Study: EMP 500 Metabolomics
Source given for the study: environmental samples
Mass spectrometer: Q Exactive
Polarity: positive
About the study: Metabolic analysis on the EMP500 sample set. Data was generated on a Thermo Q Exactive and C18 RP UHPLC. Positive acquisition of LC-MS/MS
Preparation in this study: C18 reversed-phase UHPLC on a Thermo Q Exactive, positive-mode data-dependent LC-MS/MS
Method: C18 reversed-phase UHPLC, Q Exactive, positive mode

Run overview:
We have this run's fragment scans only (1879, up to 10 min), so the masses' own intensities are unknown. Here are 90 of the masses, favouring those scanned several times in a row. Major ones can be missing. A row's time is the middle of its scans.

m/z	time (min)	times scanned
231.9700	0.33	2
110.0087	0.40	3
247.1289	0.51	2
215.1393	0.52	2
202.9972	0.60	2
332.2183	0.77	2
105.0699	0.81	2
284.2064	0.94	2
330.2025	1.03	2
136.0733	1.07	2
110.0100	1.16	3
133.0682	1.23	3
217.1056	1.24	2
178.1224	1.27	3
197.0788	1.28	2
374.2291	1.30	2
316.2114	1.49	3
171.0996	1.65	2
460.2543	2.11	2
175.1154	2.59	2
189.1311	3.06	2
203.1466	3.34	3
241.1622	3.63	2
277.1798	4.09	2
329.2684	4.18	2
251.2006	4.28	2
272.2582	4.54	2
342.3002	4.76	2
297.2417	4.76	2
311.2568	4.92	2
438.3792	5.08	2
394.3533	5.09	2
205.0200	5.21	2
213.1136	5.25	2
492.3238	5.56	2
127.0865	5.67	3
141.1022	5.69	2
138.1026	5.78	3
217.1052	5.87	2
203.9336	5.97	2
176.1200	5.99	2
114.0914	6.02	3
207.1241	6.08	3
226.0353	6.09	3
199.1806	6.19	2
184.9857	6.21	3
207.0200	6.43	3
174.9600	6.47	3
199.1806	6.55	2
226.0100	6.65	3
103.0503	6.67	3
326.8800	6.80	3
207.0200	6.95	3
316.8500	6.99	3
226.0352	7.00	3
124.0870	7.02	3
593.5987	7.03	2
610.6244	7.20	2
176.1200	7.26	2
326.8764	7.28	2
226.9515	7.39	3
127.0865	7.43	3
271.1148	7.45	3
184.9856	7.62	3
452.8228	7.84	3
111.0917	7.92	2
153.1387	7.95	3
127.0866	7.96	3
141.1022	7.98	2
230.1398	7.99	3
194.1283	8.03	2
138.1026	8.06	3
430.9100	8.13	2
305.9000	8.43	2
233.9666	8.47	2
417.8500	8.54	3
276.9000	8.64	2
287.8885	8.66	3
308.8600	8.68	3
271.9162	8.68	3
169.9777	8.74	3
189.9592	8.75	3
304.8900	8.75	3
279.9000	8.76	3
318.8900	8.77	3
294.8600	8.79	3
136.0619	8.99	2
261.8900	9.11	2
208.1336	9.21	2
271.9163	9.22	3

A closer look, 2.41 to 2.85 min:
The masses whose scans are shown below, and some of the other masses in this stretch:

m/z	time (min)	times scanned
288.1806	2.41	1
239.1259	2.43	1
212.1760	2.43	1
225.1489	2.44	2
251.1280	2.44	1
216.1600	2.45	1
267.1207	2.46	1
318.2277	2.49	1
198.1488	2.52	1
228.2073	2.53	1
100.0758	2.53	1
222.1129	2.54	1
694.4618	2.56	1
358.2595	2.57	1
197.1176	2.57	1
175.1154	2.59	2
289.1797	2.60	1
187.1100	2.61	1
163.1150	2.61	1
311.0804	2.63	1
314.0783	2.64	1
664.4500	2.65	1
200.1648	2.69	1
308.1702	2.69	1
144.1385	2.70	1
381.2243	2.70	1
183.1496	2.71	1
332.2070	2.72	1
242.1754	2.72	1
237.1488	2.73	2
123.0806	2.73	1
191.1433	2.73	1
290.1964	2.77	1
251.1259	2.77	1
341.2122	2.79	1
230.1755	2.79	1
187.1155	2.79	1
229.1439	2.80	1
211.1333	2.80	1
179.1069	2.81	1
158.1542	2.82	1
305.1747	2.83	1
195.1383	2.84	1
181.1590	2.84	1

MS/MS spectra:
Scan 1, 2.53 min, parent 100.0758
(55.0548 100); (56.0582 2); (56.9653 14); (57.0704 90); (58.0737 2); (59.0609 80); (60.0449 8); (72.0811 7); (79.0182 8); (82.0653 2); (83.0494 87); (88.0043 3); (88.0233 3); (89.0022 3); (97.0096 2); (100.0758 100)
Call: The ion is C5H10NO+.
Peaks:
m/z 100.0758 precursor
m/z 83.0494 C5H7O+
m/z 72.0811 C4H10N+
m/z 60.0449 C2H6NO+
m/z 57.0704 C4H9+
m/z 55.0548 C4H7+

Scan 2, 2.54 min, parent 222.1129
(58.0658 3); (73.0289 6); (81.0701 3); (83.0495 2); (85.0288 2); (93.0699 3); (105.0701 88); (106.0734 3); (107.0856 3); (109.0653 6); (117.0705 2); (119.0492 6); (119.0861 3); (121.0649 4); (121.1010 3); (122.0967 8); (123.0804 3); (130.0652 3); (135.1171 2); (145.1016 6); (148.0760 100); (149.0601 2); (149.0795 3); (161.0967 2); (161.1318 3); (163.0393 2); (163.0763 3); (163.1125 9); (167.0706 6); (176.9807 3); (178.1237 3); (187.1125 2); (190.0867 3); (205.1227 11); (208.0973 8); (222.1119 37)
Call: Likely formula C12H15NO3 ([M+H]+, ion C12H16NO3+).
Peaks:
m/z 222.1119 precursor
m/z 208.0973 C11H14NO3+
m/z 167.0706 C9H11O3+
m/z 163.1125 C11H15O+
m/z 148.0760 C9H10NO+
m/z 145.1016 C11H13+
m/z 122.0967 C8H12N+
m/z 119.0492 C8H7O+
m/z 109.0653 C7H9O+
m/z 105.0701 C8H9+
m/z 73.0289 C3H5O2+

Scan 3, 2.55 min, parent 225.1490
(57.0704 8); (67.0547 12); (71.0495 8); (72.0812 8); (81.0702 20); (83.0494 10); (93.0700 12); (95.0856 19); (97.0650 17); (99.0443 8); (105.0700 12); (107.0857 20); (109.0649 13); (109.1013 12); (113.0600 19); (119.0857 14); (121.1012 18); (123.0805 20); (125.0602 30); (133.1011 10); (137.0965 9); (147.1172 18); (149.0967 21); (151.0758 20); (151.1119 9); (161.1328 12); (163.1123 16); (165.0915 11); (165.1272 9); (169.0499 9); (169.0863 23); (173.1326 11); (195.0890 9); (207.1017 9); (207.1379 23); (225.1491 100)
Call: Likely formula C13H20O3 ([M+H]+, ion C13H21O3+).
Peaks:
m/z 225.1491 precursor
m/z 207.1379 C13H19O2+
m/z 169.0863 C9H13O3+
m/z 165.1272 C11H17O+
m/z 165.0915 C10H13O2+
m/z 163.1123 C11H15O+
m/z 161.1328 C12H17+
m/z 151.1119 C10H15O+
m/z 151.0758 C9H11O2+
m/z 149.0967 C10H13O+
m/z 147.1172 C11H15+
m/z 137.0965 C9H13O+
m/z 133.1011 C10H13+
m/z 125.0602 C7H9O2+
m/z 123.0805 C8H11O+
m/z 121.1012 C9H13+
m/z 119.0857 C9H11+
m/z 113.0600 C6H9O2+
m/z 109.1013 C8H13+
m/z 109.0649 C7H9O+
m/z 107.0857 C8H11+
m/z 105.0700 C8H9+
m/z 99.0443 C5H7O2+
m/z 97.0650 C6H9O+
m/z 95.0856 C7H11+
m/z 93.0700 C7H9+
m/z 83.0494 C5H7O+
m/z 81.0702 C6H9+
m/z 71.0495 C4H7O+
m/z 67.0547 C5H7+
m/z 57.0704 C4H9+

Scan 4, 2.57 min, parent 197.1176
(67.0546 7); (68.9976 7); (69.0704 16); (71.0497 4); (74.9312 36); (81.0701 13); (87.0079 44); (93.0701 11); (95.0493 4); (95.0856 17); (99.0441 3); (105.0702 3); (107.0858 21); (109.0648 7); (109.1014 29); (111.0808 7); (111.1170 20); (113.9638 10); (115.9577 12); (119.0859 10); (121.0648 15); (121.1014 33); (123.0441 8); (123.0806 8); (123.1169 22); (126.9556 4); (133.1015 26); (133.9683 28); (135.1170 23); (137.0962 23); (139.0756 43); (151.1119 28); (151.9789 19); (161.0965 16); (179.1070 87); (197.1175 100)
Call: Likely formula C11H16O3 ([M+H]+, ion C11H17O3+).
Candidates for C11H16O3 [M+H]+, with the chance of each:
Loliolide, CC1(C)CC(O)CC2(C)OC(=O)C=C12, p=0.17
CC1(C)C=CCC1(C)C(=O)CC(=O)O, p=0.05
CC12CCC(C(C(=O)O)C1=O)C2(C)C, p=0.04
5-methyl-1-oxaspiro[5.5]undecane-2,4-dione, CC1C(=O)CC(=O)OC12CCCCC2, p=0.03
none of these, p=0.71
Peaks:
m/z 197.1175 precursor
m/z 179.1070 C11H15O2+
m/z 161.0965 C11H13O+
m/z 151.1119 C10H15O+
m/z 139.0756 C8H11O2+
m/z 137.0962 C9H13O+
m/z 135.1170 C10H15+
m/z 133.1015 C10H13+
m/z 123.1169 C9H15+
m/z 123.0806 C8H11O+
m/z 123.0441 C7H7O2+
m/z 121.1014 C9H13+
m/z 121.0648 C8H9O+
m/z 119.0859 C9H11+
m/z 111.1170 C8H15+
m/z 111.0808 C7H11O+
m/z 109.1014 C8H13+
m/z 109.0648 C7H9O+
m/z 107.0858 C8H11+
m/z 95.0856 C7H11+
m/z 95.0493 C6H7O+
m/z 93.0701 C7H9+
m/z 87.0079 C3H3O3+
m/z 81.0701 C6H9+
m/z 71.0497 C4H7O+
m/z 69.0704 C5H9+
m/z 68.9976 C3HO2+
m/z 67.0546 C5H7+

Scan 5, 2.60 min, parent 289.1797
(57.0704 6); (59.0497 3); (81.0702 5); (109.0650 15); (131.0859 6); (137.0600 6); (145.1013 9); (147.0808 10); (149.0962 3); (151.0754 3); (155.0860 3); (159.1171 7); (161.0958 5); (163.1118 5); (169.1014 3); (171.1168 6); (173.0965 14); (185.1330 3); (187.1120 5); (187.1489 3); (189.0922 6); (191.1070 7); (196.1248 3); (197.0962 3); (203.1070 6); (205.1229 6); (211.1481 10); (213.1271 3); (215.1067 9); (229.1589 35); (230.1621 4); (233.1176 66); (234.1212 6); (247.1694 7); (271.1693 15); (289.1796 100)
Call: The ion is C18H25O3+.
Peaks:
m/z 289.1796 precursor
m/z 271.1693 C18H23O2+
m/z 247.1694 C16H23O2+
m/z 233.1176 C14H17O3+
m/z 229.1589 C16H21O+
m/z 215.1067 C14H15O2+
m/z 213.1271 C15H17O+
m/z 211.1481 C16H19+
m/z 205.1229 C13H17O2+
m/z 203.1070 C13H15O2+
m/z 191.1070 C12H15O2+
m/z 189.0922 C12H13O2+
m/z 187.1489 C14H19+
m/z 187.1120 C13H15O+
m/z 185.1330 C14H17+
m/z 173.0965 C12H13O+
m/z 171.1168 C13H15+
m/z 169.1014 C13H13+
m/z 163.1118 C11H15O+
m/z 161.0958 C11H13O+
m/z 159.1171 C12H15+
m/z 155.0860 C12H11+
m/z 151.0754 C9H11O2+
m/z 149.0962 C10H13O+
m/z 147.0808 C10H11O+
m/z 145.1013 C11H13+
m/z 137.0600 C8H9O2+
m/z 131.0859 C10H11+
m/z 109.0650 C7H9O+
m/z 81.0702 C6H9+
m/z 59.0497 C3H7O+
m/z 57.0704 C4H9+

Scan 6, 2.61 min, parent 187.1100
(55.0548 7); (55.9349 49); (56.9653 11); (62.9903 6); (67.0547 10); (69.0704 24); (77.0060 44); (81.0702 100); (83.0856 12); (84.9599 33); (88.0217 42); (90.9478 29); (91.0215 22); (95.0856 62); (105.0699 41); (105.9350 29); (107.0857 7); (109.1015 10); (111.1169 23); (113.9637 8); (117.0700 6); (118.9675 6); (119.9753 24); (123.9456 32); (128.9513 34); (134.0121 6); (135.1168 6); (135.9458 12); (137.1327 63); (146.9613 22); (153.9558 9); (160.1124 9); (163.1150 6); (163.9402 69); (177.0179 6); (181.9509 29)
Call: Small ions: 135.1168 C10H15+, 117.0700 C9H9+, 111.1169 C8H15+, 109.1015 C8H13+, 107.0857 C8H11+, 105.0699 C8H9+, 95.0856 C7H11+, 83.0856 C6H11+, 81.0702 C6H9+, 69.0704 C5H9+, 67.0547 C5H7+, 55.0548 C4H7+.

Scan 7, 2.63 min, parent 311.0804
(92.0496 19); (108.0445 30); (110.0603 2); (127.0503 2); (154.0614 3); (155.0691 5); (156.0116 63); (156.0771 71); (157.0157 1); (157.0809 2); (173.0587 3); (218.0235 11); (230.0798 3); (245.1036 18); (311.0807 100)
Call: [M+H]+, C12H14N4O4S, COc1cc(NS(=O)(=O)c2ccc(N)cc2)nc(OC)n1, Sulfadimethoxine [level 2] Alternative with the same formula: Sulfadoxine (COc1ncnc(NS(=O)(=O)c2ccc(N)cc2)c1OC).
Peaks:
m/z 311.0807 precursor
m/z 245.1036 C12H13N4O2+
m/z 218.0235 C6H8N3O4S+
m/z 156.0771 C6H10N3O2+
m/z 156.0116 C6H6NO2S+
m/z 154.0614 C6H8N3O2+
m/z 127.0503 C5H7N2O2+
m/z 110.0603 C6H8NO+
m/z 108.0445 C6H6NO+
m/z 92.0496 C6H6N+

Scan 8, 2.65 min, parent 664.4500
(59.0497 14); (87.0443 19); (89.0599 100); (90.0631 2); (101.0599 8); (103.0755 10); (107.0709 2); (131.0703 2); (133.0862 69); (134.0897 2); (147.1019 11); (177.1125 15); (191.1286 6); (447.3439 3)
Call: Likely formula C30H62O14 ([M+NH4]+, ion C30H66NO14+).
Peaks:
m/z 191.1286 C9H19O4+
m/z 177.1125 C8H17O4+
m/z 147.1019 C7H15O3+
m/z 133.0862 C6H13O3+
m/z 103.0755 C5H11O2+
m/z 101.0599 C5H9O2+
m/z 89.0599 C4H9O2+
m/z 87.0443 C4H7O2+
m/z 59.0497 C3H7O+

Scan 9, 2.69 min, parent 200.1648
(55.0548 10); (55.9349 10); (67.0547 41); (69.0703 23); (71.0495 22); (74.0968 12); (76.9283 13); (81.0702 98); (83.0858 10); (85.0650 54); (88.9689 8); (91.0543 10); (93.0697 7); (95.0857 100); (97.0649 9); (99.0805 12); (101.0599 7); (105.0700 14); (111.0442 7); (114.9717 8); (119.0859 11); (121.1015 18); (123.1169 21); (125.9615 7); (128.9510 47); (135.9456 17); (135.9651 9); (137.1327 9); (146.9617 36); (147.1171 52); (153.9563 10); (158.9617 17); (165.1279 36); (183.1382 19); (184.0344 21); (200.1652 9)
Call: The ion is C11H22NO2+.
Peaks:
m/z 200.1652 precursor
m/z 183.1382 C11H19O2+
m/z 165.1279 C11H17O+
m/z 147.1171 C11H15+
m/z 137.1327 C10H17+
m/z 123.1169 C9H15+
m/z 121.1015 C9H13+
m/z 119.0859 C9H11+
m/z 105.0700 C8H9+
m/z 101.0599 C5H9O2+
m/z 99.0805 C6H11O+
m/z 97.0649 C6H9O+
m/z 95.0857 C7H11+
m/z 93.0697 C7H9+
m/z 91.0543 C7H7+
m/z 85.0650 C5H9O+
m/z 83.0858 C6H11+
m/z 81.0702 C6H9+
m/z 71.0495 C4H7O+
m/z 69.0703 C5H9+
m/z 67.0547 C5H7+
m/z 55.0548 C4H7+

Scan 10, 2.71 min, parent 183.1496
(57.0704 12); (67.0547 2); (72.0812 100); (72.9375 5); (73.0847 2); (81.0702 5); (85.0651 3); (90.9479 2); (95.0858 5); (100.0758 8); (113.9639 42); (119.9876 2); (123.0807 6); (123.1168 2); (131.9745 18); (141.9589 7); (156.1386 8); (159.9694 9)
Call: Likely formula C10H18N2O ([M+H]+, ion C10H19N2O+).
Peaks:
m/z 156.1386 C9H18NO+
m/z 123.0807 C8H11O+
m/z 100.0758 C5H10NO+
m/z 95.0858 C7H11+
m/z 81.0702 C6H9+
m/z 72.0812 C4H10N+
m/z 57.0704 C4H9+

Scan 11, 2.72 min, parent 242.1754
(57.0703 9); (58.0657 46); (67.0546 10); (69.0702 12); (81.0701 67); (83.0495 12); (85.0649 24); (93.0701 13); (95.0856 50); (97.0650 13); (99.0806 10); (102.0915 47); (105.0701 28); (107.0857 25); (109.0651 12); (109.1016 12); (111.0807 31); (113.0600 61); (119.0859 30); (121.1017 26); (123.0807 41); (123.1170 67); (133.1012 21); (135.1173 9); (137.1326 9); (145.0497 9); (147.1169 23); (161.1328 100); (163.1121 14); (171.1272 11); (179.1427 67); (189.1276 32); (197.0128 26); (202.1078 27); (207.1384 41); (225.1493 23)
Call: The ion is C13H24NO3+.
Peaks:
m/z 225.1493 C13H21O3+
m/z 207.1384 C13H19O2+
m/z 189.1276 C13H17O+
m/z 179.1427 C12H19O+
m/z 163.1121 C11H15O+
m/z 161.1328 C12H17+
m/z 147.1169 C11H15+
m/z 137.1326 C10H17+
m/z 135.1173 C10H15+
m/z 133.1012 C10H13+
m/z 123.1170 C9H15+
m/z 123.0807 C8H11O+
m/z 121.1017 C9H13+
m/z 119.0859 C9H11+
m/z 113.0600 C6H9O2+
m/z 111.0807 C7H11O+
m/z 109.1016 C8H13+
m/z 109.0651 C7H9O+
m/z 107.0857 C8H11+
m/z 105.0701 C8H9+
m/z 99.0806 C6H11O+
m/z 97.0650 C6H9O+
m/z 95.0856 C7H11+
m/z 93.0701 C7H9+
m/z 85.0649 C5H9O+
m/z 83.0495 C5H7O+
m/z 81.0701 C6H9+
m/z 69.0702 C5H9+
m/z 67.0546 C5H7+
m/z 57.0703 C4H9+

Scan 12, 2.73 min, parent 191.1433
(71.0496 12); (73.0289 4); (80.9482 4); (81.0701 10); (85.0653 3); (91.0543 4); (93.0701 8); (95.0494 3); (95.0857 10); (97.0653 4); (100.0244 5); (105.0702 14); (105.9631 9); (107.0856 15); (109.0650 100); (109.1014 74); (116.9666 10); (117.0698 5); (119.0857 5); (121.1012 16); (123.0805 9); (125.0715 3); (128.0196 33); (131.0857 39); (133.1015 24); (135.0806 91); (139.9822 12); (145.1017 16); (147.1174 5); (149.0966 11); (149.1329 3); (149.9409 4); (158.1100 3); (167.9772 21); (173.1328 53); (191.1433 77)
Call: The ion is C13H19O+.
Peaks:
m/z 191.1433 precursor
m/z 173.1328 C13H17+
m/z 149.0966 C10H13O+
m/z 147.1174 C11H15+
m/z 145.1017 C11H13+
m/z 135.0806 C9H11O+
m/z 133.1015 C10H13+
m/z 131.0857 C10H11+
m/z 123.0805 C8H11O+
m/z 121.1012 C9H13+
m/z 119.0857 C9H11+
m/z 117.0698 C9H9+
m/z 109.1014 C8H13+
m/z 109.0650 C7H9O+
m/z 107.0856 C8H11+
m/z 105.0702 C8H9+
m/z 95.0857 C7H11+
m/z 93.0701 C7H9+
m/z 91.0543 C7H7+
m/z 81.0701 C6H9+
m/z 71.0496 C4H7O+

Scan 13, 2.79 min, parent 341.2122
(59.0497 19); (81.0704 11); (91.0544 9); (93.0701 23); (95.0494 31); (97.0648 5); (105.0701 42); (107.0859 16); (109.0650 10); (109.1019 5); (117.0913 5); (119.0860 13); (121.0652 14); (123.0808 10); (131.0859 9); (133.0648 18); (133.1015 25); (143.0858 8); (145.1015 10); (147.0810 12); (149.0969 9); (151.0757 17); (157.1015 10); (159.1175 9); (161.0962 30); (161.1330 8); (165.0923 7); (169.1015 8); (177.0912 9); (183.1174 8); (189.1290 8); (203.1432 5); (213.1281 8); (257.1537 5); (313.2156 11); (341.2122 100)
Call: The ion is C22H29O3+.
Peaks:
m/z 341.2122 precursor
m/z 313.2156 C21H29O2+
m/z 257.1537 C17H21O2+
m/z 213.1281 C15H17O+
m/z 203.1432 C14H19O+
m/z 183.1174 C14H15+
m/z 177.0912 C11H13O2+
m/z 169.1015 C13H13+
m/z 161.1330 C12H17+
m/z 161.0962 C11H13O+
m/z 159.1175 C12H15+
m/z 157.1015 C12H13+
m/z 151.0757 C9H11O2+
m/z 149.0969 C10H13O+
m/z 147.0810 C10H11O+
m/z 145.1015 C11H13+
m/z 143.0858 C11H11+
m/z 133.1015 C10H13+
m/z 133.0648 C9H9O+
m/z 131.0859 C10H11+
m/z 123.0808 C8H11O+
m/z 121.0652 C8H9O+
m/z 119.0860 C9H11+
m/z 117.0913 C6H13O2+
m/z 109.1019 C8H13+
m/z 109.0650 C7H9O+
m/z 107.0859 C8H11+
m/z 105.0701 C8H9+
m/z 97.0648 C6H9O+
m/z 95.0494 C6H7O+
m/z 93.0701 C7H9+
m/z 91.0544 C7H7+
m/z 81.0704 C6H9+
m/z 59.0497 C3H7O+

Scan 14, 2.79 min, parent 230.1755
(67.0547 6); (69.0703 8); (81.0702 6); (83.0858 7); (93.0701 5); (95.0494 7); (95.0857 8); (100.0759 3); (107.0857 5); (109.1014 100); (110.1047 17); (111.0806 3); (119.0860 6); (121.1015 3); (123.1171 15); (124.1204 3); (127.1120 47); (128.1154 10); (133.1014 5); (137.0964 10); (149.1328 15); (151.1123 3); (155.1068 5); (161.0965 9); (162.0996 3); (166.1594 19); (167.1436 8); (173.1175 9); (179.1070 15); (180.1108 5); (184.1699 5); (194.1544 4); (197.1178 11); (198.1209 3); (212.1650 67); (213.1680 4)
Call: The ion is C12H24NO3+.
Peaks:
m/z 212.1650 C12H22NO2+
m/z 194.1544 C12H20NO+
m/z 184.1699 C11H22NO+
m/z 173.1175 C9H17O3+
m/z 167.1436 C11H19O+
m/z 166.1594 C11H20N+
m/z 155.1068 C9H15O2+
m/z 149.1328 C11H17+
m/z 137.0964 C9H13O+
m/z 133.1014 C10H13+
m/z 127.1120 C8H15O+
m/z 123.1171 C9H15+
m/z 119.0860 C9H11+
m/z 109.1014 C8H13+
m/z 107.0857 C8H11+
m/z 95.0857 C7H11+
m/z 95.0494 C6H7O+
m/z 93.0701 C7H9+
m/z 83.0858 C6H11+
m/z 81.0702 C6H9+
m/z 69.0703 C5H9+
m/z 67.0547 C5H7+

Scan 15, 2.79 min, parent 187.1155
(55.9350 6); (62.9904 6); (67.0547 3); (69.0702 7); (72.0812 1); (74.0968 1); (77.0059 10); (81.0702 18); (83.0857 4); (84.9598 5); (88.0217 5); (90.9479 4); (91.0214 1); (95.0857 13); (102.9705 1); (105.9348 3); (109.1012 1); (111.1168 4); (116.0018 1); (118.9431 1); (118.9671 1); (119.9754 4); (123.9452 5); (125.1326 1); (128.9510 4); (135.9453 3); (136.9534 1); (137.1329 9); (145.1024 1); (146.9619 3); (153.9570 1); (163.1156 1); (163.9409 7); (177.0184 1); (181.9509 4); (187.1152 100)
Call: The ion is C10H19OS+.
Peaks:
m/z 187.1152 precursor
m/z 137.1329 C10H17+
m/z 125.1326 C9H17+
m/z 111.1168 C8H15+
m/z 109.1012 C8H13+
m/z 95.0857 C7H11+
m/z 91.0214 C3H7OS+
m/z 83.0857 C6H11+
m/z 81.0702 C6H9+
m/z 77.0059 C2H5OS+
m/z 69.0702 C5H9+
m/z 67.0547 C5H7+
m/z 62.9904 CH3OS+

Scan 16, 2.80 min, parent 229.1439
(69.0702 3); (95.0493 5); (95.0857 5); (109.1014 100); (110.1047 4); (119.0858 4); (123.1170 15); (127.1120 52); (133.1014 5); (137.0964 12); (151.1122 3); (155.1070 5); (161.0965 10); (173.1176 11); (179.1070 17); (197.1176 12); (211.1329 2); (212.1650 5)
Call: Likely formula C12H20O4 ([M+H]+, ion C12H21O4+).
Peaks:
m/z 197.1176 C11H17O3+
m/z 179.1070 C11H15O2+
m/z 173.1176 C9H17O3+
m/z 161.0965 C11H13O+
m/z 155.1070 C9H15O2+
m/z 137.0964 C9H13O+
m/z 133.1014 C10H13+
m/z 127.1120 C8H15O+
m/z 123.1170 C9H15+
m/z 119.0858 C9H11+
m/z 109.1014 C8H13+
m/z 95.0857 C7H11+
m/z 95.0493 C6H7O+

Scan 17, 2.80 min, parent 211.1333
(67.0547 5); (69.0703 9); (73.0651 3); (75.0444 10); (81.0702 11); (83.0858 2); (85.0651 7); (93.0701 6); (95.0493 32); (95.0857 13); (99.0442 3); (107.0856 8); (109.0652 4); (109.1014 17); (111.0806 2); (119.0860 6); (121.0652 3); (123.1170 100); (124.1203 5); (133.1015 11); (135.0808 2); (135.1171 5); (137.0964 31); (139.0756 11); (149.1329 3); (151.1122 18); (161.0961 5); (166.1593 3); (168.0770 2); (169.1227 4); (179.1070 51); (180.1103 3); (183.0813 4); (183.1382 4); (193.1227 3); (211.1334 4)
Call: Appears at about the same time as scan 16, and together they fit one molecule, C12H20O4, as [M+H]+ there and [M+H-H2O]+ here. So this ion is probably C12H19O3+.
Peaks:
m/z 211.1334 precursor
m/z 179.1070 C11H15O2+
m/z 169.1227 C10H17O2+
m/z 161.0961 C11H13O+
m/z 151.1122 C10H15O+
m/z 139.0756 C8H11O2+
m/z 137.0964 C9H13O+
m/z 135.1171 C10H15+
m/z 133.1015 C10H13+
m/z 123.1170 C9H15+
m/z 119.0860 C9H11+
m/z 109.1014 C8H13+
m/z 107.0856 C8H11+
m/z 95.0857 C7H11+
m/z 95.0493 C6H7O+
m/z 93.0701 C7H9+
m/z 85.0651 C5H9O+
m/z 81.0702 C6H9+
m/z 75.0444 C3H7O2+
m/z 69.0703 C5H9+
m/z 67.0547 C5H7+

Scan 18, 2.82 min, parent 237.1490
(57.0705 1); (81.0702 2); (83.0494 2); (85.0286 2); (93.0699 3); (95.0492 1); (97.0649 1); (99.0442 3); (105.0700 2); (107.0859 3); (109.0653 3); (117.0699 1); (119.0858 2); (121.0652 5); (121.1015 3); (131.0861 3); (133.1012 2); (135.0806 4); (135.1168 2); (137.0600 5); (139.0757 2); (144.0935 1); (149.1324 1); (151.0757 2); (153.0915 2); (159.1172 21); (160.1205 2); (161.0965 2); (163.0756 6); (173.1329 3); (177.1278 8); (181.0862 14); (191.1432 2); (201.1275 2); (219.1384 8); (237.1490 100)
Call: The ion is C14H21O3+.
Peaks:
m/z 237.1490 precursor
m/z 219.1384 C14H19O2+
m/z 201.1275 C14H17O+
m/z 191.1432 C13H19O+
m/z 181.0862 C10H13O3+
m/z 177.1278 C12H17O+
m/z 173.1329 C13H17+
m/z 163.0756 C10H11O2+
m/z 161.0965 C11H13O+
m/z 159.1172 C12H15+
m/z 153.0915 C9H13O2+
m/z 151.0757 C9H11O2+
m/z 149.1324 C11H17+
m/z 139.0757 C8H11O2+
m/z 137.0600 C8H9O2+
m/z 135.1168 C10H15+
m/z 135.0806 C9H11O+
m/z 133.1012 C10H13+
m/z 131.0861 C10H11+
m/z 121.1015 C9H13+
m/z 121.0652 C8H9O+
m/z 119.0858 C9H11+
m/z 117.0699 C9H9+
m/z 109.0653 C7H9O+
m/z 107.0859 C8H11+
m/z 105.0700 C8H9+
m/z 99.0442 C5H7O2+
m/z 97.0649 C6H9O+
m/z 95.0492 C6H7O+
m/z 93.0699 C7H9+
m/z 85.0286 C4H5O2+
m/z 83.0494 C5H7O+
m/z 81.0702 C6H9+
m/z 57.0705 C4H9+

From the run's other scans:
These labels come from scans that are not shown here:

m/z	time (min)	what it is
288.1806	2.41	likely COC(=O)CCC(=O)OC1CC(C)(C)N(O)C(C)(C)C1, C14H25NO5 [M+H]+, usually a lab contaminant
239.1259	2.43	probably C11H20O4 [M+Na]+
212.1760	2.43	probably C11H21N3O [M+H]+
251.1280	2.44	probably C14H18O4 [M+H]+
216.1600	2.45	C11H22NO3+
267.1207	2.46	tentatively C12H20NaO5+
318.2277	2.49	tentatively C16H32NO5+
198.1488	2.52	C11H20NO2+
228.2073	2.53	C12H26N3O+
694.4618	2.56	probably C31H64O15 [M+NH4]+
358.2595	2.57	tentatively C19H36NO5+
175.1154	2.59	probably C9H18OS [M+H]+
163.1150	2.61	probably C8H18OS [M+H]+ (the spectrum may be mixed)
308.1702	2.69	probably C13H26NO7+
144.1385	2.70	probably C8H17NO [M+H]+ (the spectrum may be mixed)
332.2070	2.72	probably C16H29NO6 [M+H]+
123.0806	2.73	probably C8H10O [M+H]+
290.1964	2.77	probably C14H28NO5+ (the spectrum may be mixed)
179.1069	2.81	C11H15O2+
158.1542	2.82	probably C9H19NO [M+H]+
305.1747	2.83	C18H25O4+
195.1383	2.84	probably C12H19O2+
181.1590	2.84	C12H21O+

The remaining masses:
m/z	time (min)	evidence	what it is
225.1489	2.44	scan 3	probably C13H20O3 [M+H]+
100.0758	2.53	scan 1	C5H10NO+
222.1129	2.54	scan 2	probably C12H15NO3 [M+H]+
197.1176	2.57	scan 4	probably C11H16O3 [M+H]+
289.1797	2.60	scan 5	C18H25O3+
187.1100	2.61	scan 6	unlabelled
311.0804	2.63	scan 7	putatively Sulfadimethoxine or an isomer, C12H14N4O4S [M+H]+, often an added standard
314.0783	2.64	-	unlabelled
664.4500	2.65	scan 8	probably C30H62O14 [M+NH4]+
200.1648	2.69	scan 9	C11H22NO2+
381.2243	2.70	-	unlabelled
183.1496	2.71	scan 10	probably C10H18N2O [M+H]+
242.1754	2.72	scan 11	C13H24NO3+
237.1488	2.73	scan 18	C14H21O3+
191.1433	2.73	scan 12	C13H19O+
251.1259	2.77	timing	probably [M+Na]+ of the molecule that gives 229.1439 (C12H20O4)
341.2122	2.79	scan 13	C22H29O3+
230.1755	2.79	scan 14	C12H24NO3+
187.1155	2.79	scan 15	C10H19OS+
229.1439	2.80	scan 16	probably C12H20O4 [M+H]+
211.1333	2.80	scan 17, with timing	probably [M+H-H2O]+ of the molecule that gives 229.1439 (C12H20O4)

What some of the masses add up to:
- At 2.80 min, 3 masses probably come from one molecule, C12H20O4: 229.1439 [M+H]+, 251.1259 [M+Na]+ and 211.1333 [M+H-H2O]+.